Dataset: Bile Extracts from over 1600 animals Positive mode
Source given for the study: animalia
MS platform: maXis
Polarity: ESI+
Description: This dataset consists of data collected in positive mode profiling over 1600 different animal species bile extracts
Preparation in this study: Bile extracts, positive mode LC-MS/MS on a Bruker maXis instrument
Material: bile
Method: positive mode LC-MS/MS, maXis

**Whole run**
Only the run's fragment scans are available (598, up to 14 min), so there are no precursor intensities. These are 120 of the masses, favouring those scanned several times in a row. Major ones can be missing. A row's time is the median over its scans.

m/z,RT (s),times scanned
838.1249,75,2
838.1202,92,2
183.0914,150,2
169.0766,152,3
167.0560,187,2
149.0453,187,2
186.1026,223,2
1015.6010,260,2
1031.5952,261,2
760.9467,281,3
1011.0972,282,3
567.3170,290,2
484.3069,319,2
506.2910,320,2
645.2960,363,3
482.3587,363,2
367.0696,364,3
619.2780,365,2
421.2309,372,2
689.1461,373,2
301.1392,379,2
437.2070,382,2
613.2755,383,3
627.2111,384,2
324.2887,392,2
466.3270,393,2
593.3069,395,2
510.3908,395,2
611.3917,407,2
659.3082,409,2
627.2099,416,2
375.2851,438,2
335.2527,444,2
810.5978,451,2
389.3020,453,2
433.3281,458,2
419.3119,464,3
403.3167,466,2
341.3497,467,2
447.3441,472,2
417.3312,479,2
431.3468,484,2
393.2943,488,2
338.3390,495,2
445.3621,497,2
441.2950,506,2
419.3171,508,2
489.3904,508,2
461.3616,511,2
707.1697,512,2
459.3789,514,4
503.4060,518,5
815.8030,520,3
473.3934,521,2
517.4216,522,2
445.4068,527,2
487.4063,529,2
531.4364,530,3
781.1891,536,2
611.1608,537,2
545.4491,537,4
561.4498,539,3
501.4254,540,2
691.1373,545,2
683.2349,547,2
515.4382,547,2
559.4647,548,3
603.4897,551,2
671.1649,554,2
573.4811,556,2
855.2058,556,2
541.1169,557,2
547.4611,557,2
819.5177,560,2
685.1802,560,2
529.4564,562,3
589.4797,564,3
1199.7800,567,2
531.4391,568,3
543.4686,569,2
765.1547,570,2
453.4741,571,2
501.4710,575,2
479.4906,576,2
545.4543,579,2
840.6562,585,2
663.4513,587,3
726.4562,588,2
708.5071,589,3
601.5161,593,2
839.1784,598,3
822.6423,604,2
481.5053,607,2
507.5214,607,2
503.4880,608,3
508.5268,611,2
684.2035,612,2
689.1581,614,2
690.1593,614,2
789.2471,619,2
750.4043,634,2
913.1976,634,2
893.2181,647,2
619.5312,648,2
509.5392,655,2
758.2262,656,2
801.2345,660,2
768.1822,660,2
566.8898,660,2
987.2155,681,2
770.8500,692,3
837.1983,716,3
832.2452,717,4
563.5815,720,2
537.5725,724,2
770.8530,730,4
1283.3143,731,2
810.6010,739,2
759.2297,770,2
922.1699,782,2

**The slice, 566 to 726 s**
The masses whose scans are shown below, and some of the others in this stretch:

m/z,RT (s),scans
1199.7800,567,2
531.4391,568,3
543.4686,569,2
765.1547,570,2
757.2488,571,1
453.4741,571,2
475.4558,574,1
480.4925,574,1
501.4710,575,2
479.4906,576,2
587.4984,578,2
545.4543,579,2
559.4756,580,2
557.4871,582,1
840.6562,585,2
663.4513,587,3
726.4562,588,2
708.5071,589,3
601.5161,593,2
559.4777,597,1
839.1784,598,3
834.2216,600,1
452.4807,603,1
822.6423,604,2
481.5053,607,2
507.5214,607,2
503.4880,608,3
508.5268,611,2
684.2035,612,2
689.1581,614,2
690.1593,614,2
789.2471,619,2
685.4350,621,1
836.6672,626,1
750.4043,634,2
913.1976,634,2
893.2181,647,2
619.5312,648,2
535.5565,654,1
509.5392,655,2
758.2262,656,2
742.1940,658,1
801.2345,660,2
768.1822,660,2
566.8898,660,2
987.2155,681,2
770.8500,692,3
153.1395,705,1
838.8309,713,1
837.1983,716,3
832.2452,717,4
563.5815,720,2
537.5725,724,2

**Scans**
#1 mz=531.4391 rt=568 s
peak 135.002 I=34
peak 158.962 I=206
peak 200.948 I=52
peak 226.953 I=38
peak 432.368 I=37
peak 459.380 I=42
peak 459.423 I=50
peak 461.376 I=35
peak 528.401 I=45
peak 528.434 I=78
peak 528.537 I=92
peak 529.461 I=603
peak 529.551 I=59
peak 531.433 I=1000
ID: Best ion formula, uncertain: C32H60NaO4+. This scan alone may not settle the call.

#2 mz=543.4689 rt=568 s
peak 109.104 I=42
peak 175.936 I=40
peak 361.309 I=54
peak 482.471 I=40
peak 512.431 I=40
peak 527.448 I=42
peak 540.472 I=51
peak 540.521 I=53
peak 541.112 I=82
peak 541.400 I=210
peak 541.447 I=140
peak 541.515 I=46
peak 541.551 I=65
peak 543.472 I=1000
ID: Best ion formula, uncertain: C34H64NaO3+. This ion alone may not settle the call.

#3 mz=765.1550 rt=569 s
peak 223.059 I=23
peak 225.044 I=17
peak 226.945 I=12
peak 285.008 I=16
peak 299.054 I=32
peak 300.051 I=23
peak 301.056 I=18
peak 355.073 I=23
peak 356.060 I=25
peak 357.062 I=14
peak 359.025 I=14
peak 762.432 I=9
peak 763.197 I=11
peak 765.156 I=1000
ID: Likely siloxane background ion. This scan alone may not settle the call. (p = 0.93)

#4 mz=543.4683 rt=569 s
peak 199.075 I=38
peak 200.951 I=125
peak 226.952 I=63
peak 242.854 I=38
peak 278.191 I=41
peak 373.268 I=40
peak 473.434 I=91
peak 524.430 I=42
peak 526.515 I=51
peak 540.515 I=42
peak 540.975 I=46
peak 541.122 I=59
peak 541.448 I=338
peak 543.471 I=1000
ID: Best ion formula, uncertain: C34H64NaO3+. This ion alone may not settle the call.

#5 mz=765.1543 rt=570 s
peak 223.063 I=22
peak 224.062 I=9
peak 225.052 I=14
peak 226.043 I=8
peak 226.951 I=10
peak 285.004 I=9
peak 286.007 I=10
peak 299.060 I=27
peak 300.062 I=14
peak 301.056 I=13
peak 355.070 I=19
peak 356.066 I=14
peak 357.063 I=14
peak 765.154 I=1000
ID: Likely siloxane background ion. (p = 0.95)

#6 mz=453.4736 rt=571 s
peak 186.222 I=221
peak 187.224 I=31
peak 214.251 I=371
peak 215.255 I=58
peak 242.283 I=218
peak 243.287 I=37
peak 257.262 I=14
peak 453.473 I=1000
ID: [M+H]+ of C29H60N2O; probably 1-dodecyl-3-hexadecylurea, CCCCCCCCCCCCCCCCNC(=O)NCCCCCCCCCCCC or a near isomer. (p = 0.74).
Peaks: 453.473: C29H61N2O+ precursor | 242.283: C16H36N+ | 214.251: C14H32N+ | 186.222: C12H28N+

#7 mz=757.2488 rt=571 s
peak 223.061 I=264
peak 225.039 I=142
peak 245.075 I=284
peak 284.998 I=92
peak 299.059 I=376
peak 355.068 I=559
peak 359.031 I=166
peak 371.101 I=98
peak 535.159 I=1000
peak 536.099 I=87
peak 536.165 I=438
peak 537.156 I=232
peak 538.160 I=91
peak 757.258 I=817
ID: Likely siloxane background ion. (p = 0.95)

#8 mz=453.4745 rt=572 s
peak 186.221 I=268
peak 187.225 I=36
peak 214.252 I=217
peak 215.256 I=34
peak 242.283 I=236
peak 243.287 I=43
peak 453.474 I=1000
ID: [M+H]+ of C29H60N2O; probably 1-dodecyl-3-hexadecylurea, CCCCCCCCCCCCCCCCNC(=O)NCCCCCCCCCCCC or a near isomer. (p = 0.74). Class: Organic carbonic acids and derivatives.
Peaks: 453.474: C29H61N2O+ precursor | 242.283: C16H36N+ | 214.252: C14H32N+ | 186.221: C12H28N+

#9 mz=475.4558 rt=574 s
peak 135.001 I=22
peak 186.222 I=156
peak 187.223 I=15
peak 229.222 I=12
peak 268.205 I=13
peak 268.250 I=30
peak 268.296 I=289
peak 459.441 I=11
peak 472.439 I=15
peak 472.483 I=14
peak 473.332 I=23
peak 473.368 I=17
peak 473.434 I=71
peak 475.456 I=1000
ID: Comes out with scan 6, and together they fit one molecule, C29H60N2O, as [M+H]+ there and [M+Na]+ here. So this ion is probably C29H60N2NaO+.

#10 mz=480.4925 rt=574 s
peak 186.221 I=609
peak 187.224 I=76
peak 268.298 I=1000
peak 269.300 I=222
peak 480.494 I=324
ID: C31H63N2O+; most likely C31H62N2O as [M+H]+. No structure assigned. What was isolated is the M+1 isotope of that ion. (p = 0.80)

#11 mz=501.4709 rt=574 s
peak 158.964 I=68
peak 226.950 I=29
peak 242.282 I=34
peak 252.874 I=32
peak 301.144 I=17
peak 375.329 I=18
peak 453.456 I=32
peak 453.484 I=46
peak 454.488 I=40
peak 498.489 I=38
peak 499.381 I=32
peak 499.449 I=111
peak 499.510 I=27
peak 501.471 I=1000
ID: Composition C31H62N2NaO+; not identified further. This ion alone may not settle the call.

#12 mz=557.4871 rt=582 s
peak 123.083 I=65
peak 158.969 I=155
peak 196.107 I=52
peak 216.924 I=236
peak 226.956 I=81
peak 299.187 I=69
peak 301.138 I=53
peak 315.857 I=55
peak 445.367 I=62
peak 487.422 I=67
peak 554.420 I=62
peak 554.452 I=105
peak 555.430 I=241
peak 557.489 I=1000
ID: Best ion formula, uncertain: C35H66NaO3+. This ion alone may not settle the call.

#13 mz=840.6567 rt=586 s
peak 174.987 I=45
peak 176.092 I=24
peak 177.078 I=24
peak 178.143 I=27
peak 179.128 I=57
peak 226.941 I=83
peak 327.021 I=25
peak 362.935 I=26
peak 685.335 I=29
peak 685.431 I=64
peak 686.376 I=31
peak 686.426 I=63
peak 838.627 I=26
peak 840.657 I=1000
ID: Best ion formula, uncertain: C48H90NO10+. This scan alone may not settle the call.

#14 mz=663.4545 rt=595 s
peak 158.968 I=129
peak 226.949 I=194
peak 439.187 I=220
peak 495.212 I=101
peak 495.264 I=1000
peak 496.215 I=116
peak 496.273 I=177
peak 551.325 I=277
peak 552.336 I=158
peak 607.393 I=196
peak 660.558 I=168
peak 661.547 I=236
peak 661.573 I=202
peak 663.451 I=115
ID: Best ion formula, uncertain: C42H64O4P+. (p = 0.56).
Possible structures for C42H63O4P [M+H]+ (probability): Tris(2,4-di-tert-butylphenyl)phosphate, CC(C)(C)c1ccc(OP(=O)(Oc2ccc(C(C)(C)C)cc2C(C)(C)C)Oc2ccc(C(C)(C)C)cc2C(C)(C)C)c(C(C)(C)C)c1 0.37 | none of these 0.63
Peaks: 663.451: C42H64O4P+ precursor | 607.393: C38H56O4P+ (loss of C4H8) | 551.325: C34H48O4P+ (loss of C8H16) | 495.264: C30H40O4P+ (loss of C12H24)

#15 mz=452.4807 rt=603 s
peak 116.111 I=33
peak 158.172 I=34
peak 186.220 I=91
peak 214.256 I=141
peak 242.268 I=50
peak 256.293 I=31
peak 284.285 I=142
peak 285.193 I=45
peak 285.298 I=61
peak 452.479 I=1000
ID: Best ion formula, uncertain: C30H62NO+. This scan alone may not settle the call.

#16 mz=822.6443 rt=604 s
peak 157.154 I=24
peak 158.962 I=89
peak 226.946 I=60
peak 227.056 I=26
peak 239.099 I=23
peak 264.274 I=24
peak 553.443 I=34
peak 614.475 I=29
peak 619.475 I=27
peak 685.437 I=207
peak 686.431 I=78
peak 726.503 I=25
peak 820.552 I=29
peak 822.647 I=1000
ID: Best ion formula, uncertain: C46H89NNaO9+. This scan alone may not settle the call.

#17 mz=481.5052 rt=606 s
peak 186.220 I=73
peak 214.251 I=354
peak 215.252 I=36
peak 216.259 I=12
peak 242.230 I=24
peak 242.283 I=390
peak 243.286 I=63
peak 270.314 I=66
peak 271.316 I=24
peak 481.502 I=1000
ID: Candidate ion formulas, none certain: C31H65N2O+ 0.21.

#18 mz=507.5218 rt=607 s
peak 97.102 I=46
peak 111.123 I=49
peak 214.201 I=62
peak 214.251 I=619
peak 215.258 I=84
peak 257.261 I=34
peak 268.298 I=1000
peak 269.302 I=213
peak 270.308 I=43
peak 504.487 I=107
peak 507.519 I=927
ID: Candidate ion formulas, none certain: C33H67N2O+ 0.34.

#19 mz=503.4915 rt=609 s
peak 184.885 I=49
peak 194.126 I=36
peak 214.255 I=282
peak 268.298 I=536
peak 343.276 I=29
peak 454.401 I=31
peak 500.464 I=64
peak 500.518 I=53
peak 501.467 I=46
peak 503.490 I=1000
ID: C31H64N2NaO+; most likely C31H64N2O as [M+Na]+. No structure assigned. This ion alone may not settle the call. (p = 0.78).
Peaks: 503.490: C31H64N2NaO+ precursor | 268.298: C18H38N+

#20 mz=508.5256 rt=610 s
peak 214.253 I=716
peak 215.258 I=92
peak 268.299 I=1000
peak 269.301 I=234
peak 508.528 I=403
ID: Best ion formula, uncertain: C33H67N2O+. What was isolated is the M+1 isotope of that ion. (p = 0.86)

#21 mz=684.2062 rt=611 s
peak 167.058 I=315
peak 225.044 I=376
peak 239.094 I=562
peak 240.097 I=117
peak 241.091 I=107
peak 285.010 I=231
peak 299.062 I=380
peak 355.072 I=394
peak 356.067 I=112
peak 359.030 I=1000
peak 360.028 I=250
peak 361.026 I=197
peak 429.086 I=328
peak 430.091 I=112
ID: Likely siloxane background ion. (p = 0.95)

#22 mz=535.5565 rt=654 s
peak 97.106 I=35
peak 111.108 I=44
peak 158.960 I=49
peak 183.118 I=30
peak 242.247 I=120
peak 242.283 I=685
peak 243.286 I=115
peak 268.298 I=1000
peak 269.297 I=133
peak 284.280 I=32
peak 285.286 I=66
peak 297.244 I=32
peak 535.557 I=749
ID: C35H71N2O+; most likely C35H70N2O as [M+H]+. No structure assigned. (p = 0.90).
Possible structures for C35H70N2O [M+H]+ (probability): CCCCCCCCC=CCCCCCCCCNC(=O)NCCCCCCCCCCCCCCCC (in silico) 0.20 | none of these 0.80
Peaks: 535.557: C35H71N2O+ precursor | 269.297: C17H37N2+ | 268.298: C18H38N+ | 242.283: C16H36N+ | 242.247: C15H32NO+

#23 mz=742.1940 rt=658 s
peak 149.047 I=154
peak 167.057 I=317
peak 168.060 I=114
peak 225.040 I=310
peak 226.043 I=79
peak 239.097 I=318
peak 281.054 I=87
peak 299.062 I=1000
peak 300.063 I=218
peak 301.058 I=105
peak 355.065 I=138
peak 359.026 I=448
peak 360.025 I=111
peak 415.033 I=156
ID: Likely siloxane background ion. (p = 0.95)

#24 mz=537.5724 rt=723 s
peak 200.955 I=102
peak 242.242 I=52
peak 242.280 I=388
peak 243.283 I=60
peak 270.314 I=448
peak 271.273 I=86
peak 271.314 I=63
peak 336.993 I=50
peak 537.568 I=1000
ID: [M+H]+ of C35H72N2O; a weak lead is 1-hexadecyl-3-octadecylurea, CCCCCCCCCCCCCCCCCCNC(=O)NCCCCCCCCCCCCCCCC or something close to it.

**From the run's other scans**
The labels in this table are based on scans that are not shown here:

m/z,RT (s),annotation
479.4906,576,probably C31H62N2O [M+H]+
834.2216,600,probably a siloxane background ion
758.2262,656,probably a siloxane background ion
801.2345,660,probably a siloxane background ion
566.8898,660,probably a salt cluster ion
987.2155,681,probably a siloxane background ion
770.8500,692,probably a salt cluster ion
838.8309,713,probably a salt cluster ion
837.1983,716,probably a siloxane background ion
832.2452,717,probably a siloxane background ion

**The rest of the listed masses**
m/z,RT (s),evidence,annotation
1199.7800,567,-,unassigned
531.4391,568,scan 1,tentatively C32H60NaO4+
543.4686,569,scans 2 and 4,tentatively C34H64NaO3+
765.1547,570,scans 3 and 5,probably a siloxane background ion
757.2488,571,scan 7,probably a siloxane background ion
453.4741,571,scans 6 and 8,"likely 1-dodecyl-3-hexadecylurea or an isomer, C29H60N2O [M+H]+, usually a lab contaminant"
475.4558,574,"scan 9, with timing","probably [M+Na]+ of the molecule that gives 453.4741 (likely 1-dodecyl-3-hexadecylurea or an isomer), usually a lab contaminant"
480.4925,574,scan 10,perhaps an isotope peak of C31H63N2O+
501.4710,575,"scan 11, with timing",probably [M+Na]+ of the molecule that gives 479.4906 (C31H62N2O)
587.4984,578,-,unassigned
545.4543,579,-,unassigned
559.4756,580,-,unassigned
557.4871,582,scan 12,tentatively C35H66NaO3+
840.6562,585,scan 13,tentatively C48H90NO10+
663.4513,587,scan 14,tentatively C42H64O4P+
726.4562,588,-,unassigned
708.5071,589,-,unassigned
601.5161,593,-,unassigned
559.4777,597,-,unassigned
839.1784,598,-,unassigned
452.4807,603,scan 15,tentatively C30H62NO+
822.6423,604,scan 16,tentatively C46H89NNaO9+
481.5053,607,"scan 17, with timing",probably [M+H]+ of the molecule that gives 503.4880 (C31H64N2O)
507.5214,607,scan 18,unassigned
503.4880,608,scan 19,probably C31H64N2O [M+Na]+
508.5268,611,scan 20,perhaps an isotope peak of C33H67N2O+
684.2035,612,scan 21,probably a siloxane background ion
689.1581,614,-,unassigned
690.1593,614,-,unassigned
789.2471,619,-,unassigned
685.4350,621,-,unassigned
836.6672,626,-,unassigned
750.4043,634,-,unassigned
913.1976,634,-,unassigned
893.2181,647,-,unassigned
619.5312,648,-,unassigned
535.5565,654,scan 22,probably C35H70N2O [M+H]+
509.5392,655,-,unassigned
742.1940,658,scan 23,probably a siloxane background ion
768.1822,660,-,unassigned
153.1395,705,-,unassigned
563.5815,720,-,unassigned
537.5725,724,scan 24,"tentatively 1-hexadecyl-3-octadecylurea or an isomer, C35H72N2O [M+H]+, usually a lab contaminant"

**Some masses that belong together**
- At 571 s, 2 masses probably come from one molecule, likely 1-dodecyl-3-hexadecylurea or an isomer (C29H60N2O), usually a lab contaminant: 453.4741 [M+H]+ and 475.4558 [M+Na]+.
- At 576 s, 2 masses probably come from one molecule, C31H62N2O: 479.4906 [M+H]+ and 501.4710 [M+Na]+.
- At 608 s, 2 masses probably come from one molecule, C31H64N2O: 503.4880 [M+Na]+ and 481.5053 [M+H]+.